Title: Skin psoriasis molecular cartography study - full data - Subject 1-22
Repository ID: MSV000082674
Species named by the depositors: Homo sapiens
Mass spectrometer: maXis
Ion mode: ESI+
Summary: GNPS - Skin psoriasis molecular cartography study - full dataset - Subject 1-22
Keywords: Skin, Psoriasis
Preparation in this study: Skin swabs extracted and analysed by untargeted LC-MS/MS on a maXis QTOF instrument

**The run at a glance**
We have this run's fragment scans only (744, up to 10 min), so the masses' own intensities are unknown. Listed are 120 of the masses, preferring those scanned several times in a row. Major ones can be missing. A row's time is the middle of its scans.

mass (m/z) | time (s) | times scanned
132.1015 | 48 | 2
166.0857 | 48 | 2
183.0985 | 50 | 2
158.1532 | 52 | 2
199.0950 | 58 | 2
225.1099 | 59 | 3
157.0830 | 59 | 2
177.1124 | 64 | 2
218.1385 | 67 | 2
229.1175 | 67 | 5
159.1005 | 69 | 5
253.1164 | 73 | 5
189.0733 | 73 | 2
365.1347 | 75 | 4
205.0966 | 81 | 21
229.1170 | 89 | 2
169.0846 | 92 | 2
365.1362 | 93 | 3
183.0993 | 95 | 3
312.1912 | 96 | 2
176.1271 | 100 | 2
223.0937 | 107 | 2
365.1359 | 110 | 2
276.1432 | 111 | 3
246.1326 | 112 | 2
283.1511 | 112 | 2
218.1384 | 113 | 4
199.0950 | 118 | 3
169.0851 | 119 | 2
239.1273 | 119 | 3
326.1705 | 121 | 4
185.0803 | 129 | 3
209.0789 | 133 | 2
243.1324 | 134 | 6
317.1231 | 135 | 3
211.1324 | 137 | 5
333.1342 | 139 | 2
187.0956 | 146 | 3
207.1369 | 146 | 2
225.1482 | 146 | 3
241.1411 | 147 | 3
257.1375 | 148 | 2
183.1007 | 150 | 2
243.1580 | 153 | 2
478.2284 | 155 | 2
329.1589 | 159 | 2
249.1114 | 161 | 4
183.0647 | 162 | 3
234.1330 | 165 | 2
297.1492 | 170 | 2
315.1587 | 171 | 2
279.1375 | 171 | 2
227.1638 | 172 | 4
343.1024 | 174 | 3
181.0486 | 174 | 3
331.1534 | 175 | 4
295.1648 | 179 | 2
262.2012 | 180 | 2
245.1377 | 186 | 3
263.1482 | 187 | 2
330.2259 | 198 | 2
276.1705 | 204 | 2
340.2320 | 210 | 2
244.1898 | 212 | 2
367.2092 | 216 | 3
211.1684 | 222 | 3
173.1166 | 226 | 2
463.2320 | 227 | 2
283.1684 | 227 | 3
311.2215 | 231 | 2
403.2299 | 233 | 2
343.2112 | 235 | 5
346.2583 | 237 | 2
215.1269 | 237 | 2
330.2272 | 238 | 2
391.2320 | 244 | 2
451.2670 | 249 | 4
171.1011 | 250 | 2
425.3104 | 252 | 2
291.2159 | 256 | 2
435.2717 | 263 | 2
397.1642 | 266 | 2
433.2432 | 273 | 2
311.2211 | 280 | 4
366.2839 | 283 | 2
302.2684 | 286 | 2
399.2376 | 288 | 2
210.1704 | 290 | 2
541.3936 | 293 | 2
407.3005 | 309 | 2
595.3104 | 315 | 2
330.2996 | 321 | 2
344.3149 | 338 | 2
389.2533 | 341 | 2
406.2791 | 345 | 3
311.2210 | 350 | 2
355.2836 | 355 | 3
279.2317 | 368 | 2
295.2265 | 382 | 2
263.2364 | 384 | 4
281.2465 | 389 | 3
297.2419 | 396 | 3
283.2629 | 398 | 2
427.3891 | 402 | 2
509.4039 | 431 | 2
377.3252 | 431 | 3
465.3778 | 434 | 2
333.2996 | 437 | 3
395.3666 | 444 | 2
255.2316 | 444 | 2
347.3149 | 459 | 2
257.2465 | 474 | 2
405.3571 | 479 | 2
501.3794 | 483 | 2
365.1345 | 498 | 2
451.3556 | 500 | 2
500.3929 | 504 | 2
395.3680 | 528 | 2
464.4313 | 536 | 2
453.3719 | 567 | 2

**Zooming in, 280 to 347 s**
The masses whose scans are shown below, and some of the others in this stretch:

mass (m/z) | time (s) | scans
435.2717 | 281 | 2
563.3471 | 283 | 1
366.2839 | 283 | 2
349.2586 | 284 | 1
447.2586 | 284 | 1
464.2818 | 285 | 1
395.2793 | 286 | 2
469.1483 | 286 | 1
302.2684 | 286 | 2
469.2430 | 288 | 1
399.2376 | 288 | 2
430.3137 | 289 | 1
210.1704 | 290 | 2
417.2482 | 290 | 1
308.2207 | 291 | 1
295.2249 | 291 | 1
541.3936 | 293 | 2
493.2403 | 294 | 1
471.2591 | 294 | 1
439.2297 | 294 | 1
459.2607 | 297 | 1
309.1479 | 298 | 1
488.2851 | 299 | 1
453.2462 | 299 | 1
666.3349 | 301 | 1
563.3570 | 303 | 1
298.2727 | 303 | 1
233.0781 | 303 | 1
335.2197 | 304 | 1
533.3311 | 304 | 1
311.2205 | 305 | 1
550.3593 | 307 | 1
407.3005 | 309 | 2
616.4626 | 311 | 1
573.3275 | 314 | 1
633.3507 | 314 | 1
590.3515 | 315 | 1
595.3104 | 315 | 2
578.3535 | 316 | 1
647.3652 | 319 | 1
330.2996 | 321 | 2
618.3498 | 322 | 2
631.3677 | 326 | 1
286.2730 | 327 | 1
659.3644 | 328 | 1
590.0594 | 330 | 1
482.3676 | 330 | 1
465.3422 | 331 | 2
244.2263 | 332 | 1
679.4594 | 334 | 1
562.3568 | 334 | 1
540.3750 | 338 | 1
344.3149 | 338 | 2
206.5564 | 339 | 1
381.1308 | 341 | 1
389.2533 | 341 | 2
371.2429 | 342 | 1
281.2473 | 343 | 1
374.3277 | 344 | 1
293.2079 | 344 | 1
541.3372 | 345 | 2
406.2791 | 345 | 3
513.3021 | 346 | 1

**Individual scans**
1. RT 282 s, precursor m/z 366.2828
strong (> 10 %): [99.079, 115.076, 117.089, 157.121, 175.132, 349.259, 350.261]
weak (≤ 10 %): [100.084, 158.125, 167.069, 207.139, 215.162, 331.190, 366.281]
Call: Ion C18H40NO6+, likely [M+NH4]+ of C18H36O6; structure open.
Peak assignments:
- 99.079 = C6H11O+
- 115.076 = C6H11O2+
- 117.089 = C6H13O2+
- 157.121 = C9H17O2+
- 167.069 = C9H11O3+
- 175.132 = C9H19O3+
- 349.259 = C18H37O6+
- 366.281 = C18H40NO6+ precursor
Chance of each structure for C18H36O6 [M+NH4]+:
- CC1COC(C)COC(C)COC(C)COC(C)COC(C)CO1, p=8%
- 1,5,9,13,17,21-hexaoxacyclotetracosane, C1COCCCOCCCOCCCOCCCOCCCOC1, p=4%
- C=CCOCC(C)OCC(C)OCC(C)OCC(C)OCC(C)O, p=3%
- other, p=85%

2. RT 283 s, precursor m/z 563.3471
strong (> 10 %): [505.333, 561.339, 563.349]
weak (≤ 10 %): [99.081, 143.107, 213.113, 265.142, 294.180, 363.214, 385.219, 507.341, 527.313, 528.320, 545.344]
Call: By mass alone: 143.107 C8H15O2+.

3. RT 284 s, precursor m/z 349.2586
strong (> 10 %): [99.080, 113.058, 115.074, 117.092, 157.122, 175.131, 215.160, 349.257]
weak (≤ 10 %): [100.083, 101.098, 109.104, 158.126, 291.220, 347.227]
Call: Elutes with scan 1, and the two masses fit one molecule, C18H36O6, as [M+NH4]+ there and [M+H]+ here. The ion is then C18H37O6+.
Peak assignments:
- 99.080 = C6H11O+
- 113.058 = C6H9O2+
- 115.074 = C6H11O2+
- 117.092 = C6H13O2+
- 157.122 = C9H17O2+
- 175.131 = C9H19O3+
- 349.257 = C18H37O6+ precursor

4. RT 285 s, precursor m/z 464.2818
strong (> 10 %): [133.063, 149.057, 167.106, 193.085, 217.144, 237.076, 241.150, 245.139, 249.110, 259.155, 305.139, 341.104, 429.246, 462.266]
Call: Precursor loses H2O + NH3 to 429.246.

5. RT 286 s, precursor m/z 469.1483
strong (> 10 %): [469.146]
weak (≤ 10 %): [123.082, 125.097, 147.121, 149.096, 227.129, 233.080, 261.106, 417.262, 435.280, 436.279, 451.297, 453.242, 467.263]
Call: By mass alone: 125.097 C8H13O+.

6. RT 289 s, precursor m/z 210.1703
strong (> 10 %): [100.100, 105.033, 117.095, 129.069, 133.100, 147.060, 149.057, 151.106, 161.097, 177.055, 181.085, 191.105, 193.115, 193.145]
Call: No confident match or formula.

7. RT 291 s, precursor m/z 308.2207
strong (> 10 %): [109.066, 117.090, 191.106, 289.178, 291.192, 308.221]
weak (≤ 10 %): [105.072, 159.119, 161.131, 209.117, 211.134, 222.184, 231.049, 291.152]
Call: Best ion formula, uncertain: C18H30NO3+.

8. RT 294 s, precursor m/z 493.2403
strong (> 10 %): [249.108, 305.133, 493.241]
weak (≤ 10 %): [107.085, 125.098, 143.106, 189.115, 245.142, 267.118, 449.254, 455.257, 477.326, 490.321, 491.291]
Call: Best ion formula, uncertain: C24H38NaO9+.
Peak assignments:
- 107.085 = C8H11+
- 143.106 = C8H15O2+
- 249.108 = C12H18NaO4+
- 267.118 = C12H20NaO5+
- 305.133 = C15H22NaO5+
- 493.241 = C24H38NaO9+ precursor

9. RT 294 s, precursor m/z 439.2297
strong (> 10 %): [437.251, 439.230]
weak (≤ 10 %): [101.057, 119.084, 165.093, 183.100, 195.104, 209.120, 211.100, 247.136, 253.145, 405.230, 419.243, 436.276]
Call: Best ion formula, uncertain: C21H36NaO8+. This ion alone may not settle the call.

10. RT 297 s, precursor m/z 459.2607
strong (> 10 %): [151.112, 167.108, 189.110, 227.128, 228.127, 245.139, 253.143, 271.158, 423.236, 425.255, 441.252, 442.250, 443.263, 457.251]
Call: By mass alone: 151.112 C10H15O+.

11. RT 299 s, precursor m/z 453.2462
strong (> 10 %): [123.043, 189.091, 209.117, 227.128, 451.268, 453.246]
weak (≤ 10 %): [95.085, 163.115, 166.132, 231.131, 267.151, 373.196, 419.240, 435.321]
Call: No confident match or formula.

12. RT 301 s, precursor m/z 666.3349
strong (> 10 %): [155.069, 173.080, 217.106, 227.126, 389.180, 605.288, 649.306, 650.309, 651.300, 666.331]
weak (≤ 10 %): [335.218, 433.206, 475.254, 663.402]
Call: Ion C30H52NO15+, likely [M+NH4]+ of C30H48O15; structure open. Class: Carboxylic acids and derivatives. A better scan would help confirm this.
Peak assignments:
- 155.069 = C8H11O3+
- 173.080 = C8H13O4+
- 217.106 = C10H17O5+
- 227.126 = C12H19O4+
- 335.218 = C20H31O4+
- 389.180 = C18H29O9+
- 433.206 = C20H33O10+
- 475.254 = C23H39O10+
- 649.306 = C30H49O15+
- 666.331 = C30H52NO15+ precursor
Chance of each structure for C30H48O15 [M+NH4]+:
- O=C1CCCCC(=O)OCCOCCOC(=O)CCCCC(=O)OCCOCCOC(=O)CCCCC(=O)OCCOCCO1 (in silico), p=17%
- other, p=83%

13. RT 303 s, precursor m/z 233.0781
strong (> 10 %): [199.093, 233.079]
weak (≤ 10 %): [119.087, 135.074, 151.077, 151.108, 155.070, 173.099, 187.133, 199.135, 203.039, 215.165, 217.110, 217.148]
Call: Best ion formula, uncertain: C11H14NaO4+. A better scan would help confirm this.

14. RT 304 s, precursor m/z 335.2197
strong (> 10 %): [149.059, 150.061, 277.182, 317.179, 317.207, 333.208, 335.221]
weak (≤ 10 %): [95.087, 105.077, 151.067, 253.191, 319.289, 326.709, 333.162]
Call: Best ion formula, uncertain: C20H31O4+. A better scan would help confirm this.

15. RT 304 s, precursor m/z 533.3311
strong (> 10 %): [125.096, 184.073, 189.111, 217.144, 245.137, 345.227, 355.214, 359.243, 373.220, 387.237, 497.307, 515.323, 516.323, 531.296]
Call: Ion C27H49O10+, likely [M+H]+ of C27H48O10; structure open.
Peak assignments:
- 125.096 = C8H13O+
- 189.111 = C9H17O4+
- 217.144 = C11H21O4+
- 245.137 = C12H21O5+
- 345.227 = C18H33O6+
- 359.243 = C19H35O6+
- 373.220 = C19H33O7+
- 387.237 = C20H35O7+
- 497.307 = C27H45O8+
- 515.323 = C27H47O9+

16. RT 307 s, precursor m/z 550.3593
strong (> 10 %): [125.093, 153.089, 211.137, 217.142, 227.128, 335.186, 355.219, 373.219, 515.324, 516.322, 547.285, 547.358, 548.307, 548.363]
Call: Elutes with scan 15, and together they fit one molecule, C27H48O10, as [M+H]+ there and [M+NH4]+ here. The ion is then C27H52NO10+.

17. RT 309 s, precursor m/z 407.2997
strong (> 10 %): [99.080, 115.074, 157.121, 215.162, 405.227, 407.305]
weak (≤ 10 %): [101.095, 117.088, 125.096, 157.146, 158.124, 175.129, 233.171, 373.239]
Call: Ion C21H43O7+, likely [M+H]+ of C21H42O7; structure open.
Peak assignments:
- 99.080 = C6H11O+
- 101.095 = C6H13O+
- 115.074 = C6H11O2+
- 125.096 = C8H13O+
- 157.121 = C9H17O2+
- 215.162 = C12H23O3+
Chance of each structure for C21H42O7 [M+H]+:
- C=CCOCC(C)OCC(C)OCC(C)OCC(C)OCC(C)OCC(C)O, p=45%
- other, p=55%

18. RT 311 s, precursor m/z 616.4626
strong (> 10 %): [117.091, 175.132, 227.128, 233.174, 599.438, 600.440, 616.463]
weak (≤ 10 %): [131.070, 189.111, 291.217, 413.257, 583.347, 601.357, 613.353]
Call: [M+NH4]+ of C30H62O11; a weak lead is PPG (10), CC(O)COC(C)COC(C)COC(C)COC(C)COC(C)COC(C)COC(C)COC(C)COC(C)CO or something close to it.
Peak assignments:
- 117.091 = C6H13O2+
- 131.070 = C6H11O3+
- 175.132 = C9H19O3+
- 189.111 = C9H17O4+
- 227.128 = C12H19O4+
- 233.174 = C12H25O4+
- 291.217 = C15H31O5+
- 599.438 = C30H63O11+
- 616.463 = C30H66NO11+ precursor
Chance of each structure for C30H62O11 [M+NH4]+:
- PPG (10), CC(O)COC(C)COC(C)COC(C)COC(C)COC(C)COC(C)COC(C)COC(C)COC(C)CO, p=32%
- other, p=68%

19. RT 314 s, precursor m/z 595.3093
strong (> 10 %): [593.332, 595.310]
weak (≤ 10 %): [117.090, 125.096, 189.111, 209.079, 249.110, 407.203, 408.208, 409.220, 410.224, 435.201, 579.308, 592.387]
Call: The ion is C29H48NaO11+. This ion alone may not settle the call.
Peak assignments:
- 117.090 = C6H13O2+
- 125.096 = C8H13O+
- 189.111 = C9H17O4+
- 209.079 = C11H13O4+
- 435.201 = C21H32NaO8+
- 595.310 = C29H48NaO11+ precursor

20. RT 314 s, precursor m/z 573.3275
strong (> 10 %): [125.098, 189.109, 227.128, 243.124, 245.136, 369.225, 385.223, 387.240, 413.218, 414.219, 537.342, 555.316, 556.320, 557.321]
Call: The ion is C29H49O11+. This ion alone may not settle the call.
Peak assignments:
- 227.128 = C12H19O4+
- 243.124 = C12H19O5+
- 245.136 = C12H21O5+
- 369.225 = C20H33O6+
- 385.223 = C20H33O7+
- 413.218 = C21H33O8+
- 555.316 = C29H47O10+

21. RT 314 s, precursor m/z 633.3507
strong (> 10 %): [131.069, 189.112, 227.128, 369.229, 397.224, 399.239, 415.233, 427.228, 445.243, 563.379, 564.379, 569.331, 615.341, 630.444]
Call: Precursor loses H2O to 615.341, CH2O2 + H2O to 569.331.

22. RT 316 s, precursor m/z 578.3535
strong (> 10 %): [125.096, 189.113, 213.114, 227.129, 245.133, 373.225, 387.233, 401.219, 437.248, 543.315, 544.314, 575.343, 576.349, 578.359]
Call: The ion is C28H52NO11+. A better scan would help confirm this.

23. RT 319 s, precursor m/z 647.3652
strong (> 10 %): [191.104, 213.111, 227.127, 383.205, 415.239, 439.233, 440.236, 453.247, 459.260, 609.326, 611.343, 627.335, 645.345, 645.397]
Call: Precursor loses 2 H2O to 611.343.

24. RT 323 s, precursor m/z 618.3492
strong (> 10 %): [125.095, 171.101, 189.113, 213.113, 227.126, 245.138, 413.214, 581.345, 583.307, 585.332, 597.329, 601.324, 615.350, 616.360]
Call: Precursor loses NH3 to 601.324, H2O + NH3 to 583.307.

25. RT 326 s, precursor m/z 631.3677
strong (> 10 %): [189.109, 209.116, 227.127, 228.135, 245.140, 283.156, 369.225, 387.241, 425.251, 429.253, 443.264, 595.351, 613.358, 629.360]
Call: Precursor loses H2O to 613.358.

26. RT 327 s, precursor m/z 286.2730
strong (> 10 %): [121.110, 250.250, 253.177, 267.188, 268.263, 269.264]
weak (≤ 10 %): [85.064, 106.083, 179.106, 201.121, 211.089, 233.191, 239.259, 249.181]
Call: Ion C17H36NO2+, likely [M+H]+ of C17H35NO2; structure open.
Peak assignments:
- 85.064 = C5H9O+
- 250.250 = C17H32N+
- 268.263 = C17H34NO+

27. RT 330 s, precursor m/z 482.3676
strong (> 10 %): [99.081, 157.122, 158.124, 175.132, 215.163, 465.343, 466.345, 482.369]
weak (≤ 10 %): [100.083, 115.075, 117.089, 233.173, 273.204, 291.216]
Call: Ion C24H52NO8+, likely [M+NH4]+ of C24H48O8; structure open.
Peak assignments:
- 99.081 = C6H11O+
- 115.075 = C6H11O2+
- 157.122 = C9H17O2+
- 175.132 = C9H19O3+
- 215.163 = C12H23O3+
- 233.173 = C12H25O4+
- 291.216 = C15H31O5+
- 465.343 = C24H49O8+
- 482.369 = C24H52NO8+ precursor
Chance of each structure for C24H48O8 [M+NH4]+:
- CCC(C)(C)C(=O)OCCCOCCCOCCCOCCCOCCCOCCCO, p=10%
- C=CCOCC(C)OCC(C)OCC(C)OCC(C)OCC(C)OCC(C)OCC(C)O (in silico), p=9%
- other, p=81%

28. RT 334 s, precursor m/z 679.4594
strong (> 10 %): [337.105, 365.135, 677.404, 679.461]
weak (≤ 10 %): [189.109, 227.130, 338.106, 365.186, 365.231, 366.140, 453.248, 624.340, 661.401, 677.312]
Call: Best ion formula, uncertain: C33H68NaO12+. This ion alone may not settle the call.

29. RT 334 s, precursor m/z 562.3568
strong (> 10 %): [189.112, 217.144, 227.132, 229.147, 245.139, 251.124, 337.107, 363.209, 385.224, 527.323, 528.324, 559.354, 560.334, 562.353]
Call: Best ion formula, uncertain: C26H53NNaO10+. This ion alone may not settle the call.

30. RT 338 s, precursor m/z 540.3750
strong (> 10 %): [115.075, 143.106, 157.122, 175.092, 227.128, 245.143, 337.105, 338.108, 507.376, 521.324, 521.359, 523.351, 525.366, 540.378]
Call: Unassigned.

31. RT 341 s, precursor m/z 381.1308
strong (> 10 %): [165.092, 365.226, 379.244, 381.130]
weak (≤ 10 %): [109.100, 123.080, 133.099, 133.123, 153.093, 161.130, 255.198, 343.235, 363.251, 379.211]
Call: Best ion formula, uncertain: C20H22NaO6+.

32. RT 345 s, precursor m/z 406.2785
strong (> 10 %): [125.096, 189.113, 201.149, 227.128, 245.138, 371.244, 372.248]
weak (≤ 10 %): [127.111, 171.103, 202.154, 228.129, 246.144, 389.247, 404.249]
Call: Best ion formula, uncertain: C20H40NO7+.
Peak assignments:
- 125.096 = C8H13O+
- 127.111 = C8H15O+
- 189.113 = C9H17O4+
- 201.149 = C11H21O3+
- 245.138 = C12H21O5+
- 371.244 = C20H35O6+

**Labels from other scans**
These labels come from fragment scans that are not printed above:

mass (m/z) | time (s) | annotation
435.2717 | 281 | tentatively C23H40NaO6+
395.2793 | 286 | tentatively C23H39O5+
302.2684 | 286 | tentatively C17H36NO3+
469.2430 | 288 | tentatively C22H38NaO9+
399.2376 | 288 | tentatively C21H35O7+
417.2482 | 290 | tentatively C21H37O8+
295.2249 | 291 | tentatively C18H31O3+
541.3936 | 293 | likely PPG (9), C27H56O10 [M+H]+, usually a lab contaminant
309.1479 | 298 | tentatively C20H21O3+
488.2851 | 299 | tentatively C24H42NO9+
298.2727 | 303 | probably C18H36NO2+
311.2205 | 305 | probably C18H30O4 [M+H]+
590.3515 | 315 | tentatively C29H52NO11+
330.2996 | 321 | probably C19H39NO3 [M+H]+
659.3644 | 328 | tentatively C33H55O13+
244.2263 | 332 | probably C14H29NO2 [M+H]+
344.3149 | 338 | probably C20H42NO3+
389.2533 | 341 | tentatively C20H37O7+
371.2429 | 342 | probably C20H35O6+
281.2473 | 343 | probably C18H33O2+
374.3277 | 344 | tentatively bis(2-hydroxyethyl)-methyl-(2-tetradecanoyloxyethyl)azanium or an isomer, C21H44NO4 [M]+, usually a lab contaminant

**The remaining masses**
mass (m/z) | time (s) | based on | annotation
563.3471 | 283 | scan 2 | unknown
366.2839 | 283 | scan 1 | probably C18H36O6 [M+NH4]+
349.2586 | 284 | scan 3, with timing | probably [M+H]+ of the molecule that gives 366.2839 (C18H36O6)
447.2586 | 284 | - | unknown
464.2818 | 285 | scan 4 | unknown
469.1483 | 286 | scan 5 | unknown
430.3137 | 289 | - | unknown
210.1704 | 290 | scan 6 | unknown
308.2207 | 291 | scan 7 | tentatively C18H30NO3+
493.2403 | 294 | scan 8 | tentatively C24H38NaO9+
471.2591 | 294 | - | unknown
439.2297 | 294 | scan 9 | tentatively C21H36NaO8+
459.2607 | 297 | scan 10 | unknown
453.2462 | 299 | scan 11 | unknown
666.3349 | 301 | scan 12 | probably C30H48O15 [M+NH4]+
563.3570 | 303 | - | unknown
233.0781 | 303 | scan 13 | tentatively C11H14NaO4+
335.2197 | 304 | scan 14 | tentatively C20H31O4+
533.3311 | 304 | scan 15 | probably C27H48O10 [M+H]+
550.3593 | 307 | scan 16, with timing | probably [M+NH4]+ of the molecule that gives 533.3311 (C27H48O10)
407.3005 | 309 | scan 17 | probably C21H42O7 [M+H]+
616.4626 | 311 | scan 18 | tentatively PPG (10) or an isomer, C30H62O11 [M+NH4]+, usually a lab contaminant
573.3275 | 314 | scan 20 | probably C29H49O11+
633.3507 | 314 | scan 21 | unknown
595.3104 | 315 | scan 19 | probably C29H48NaO11+
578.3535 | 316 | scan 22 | probably C28H52NO11+
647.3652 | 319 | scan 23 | unknown
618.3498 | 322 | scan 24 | unknown
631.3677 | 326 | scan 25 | unknown
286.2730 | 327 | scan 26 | probably C17H35NO2 [M+H]+
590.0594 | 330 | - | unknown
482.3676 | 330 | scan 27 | probably C24H48O8 [M+NH4]+
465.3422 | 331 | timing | probably [M+H]+ of the molecule that gives 482.3676 (C24H48O8)
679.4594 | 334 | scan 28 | tentatively C33H68NaO12+
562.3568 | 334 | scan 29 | tentatively C26H53NNaO10+
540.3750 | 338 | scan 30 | unknown
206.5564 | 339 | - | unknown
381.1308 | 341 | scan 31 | tentatively C20H22NaO6+
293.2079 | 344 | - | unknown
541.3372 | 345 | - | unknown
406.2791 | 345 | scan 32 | tentatively C20H40NO7+
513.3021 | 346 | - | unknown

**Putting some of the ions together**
- At 283 s, 2 masses probably come from one molecule, C18H36O6: 366.2839 [M+NH4]+ and 349.2586 [M+H]+.
- At 304 s, 2 masses probably come from one molecule, C27H48O10: 533.3311 [M+H]+ and 550.3593 [M+NH4]+.
- At 330 s, 2 masses probably come from one molecule, C24H48O8: 482.3676 [M+NH4]+ and 465.3422 [M+H]+.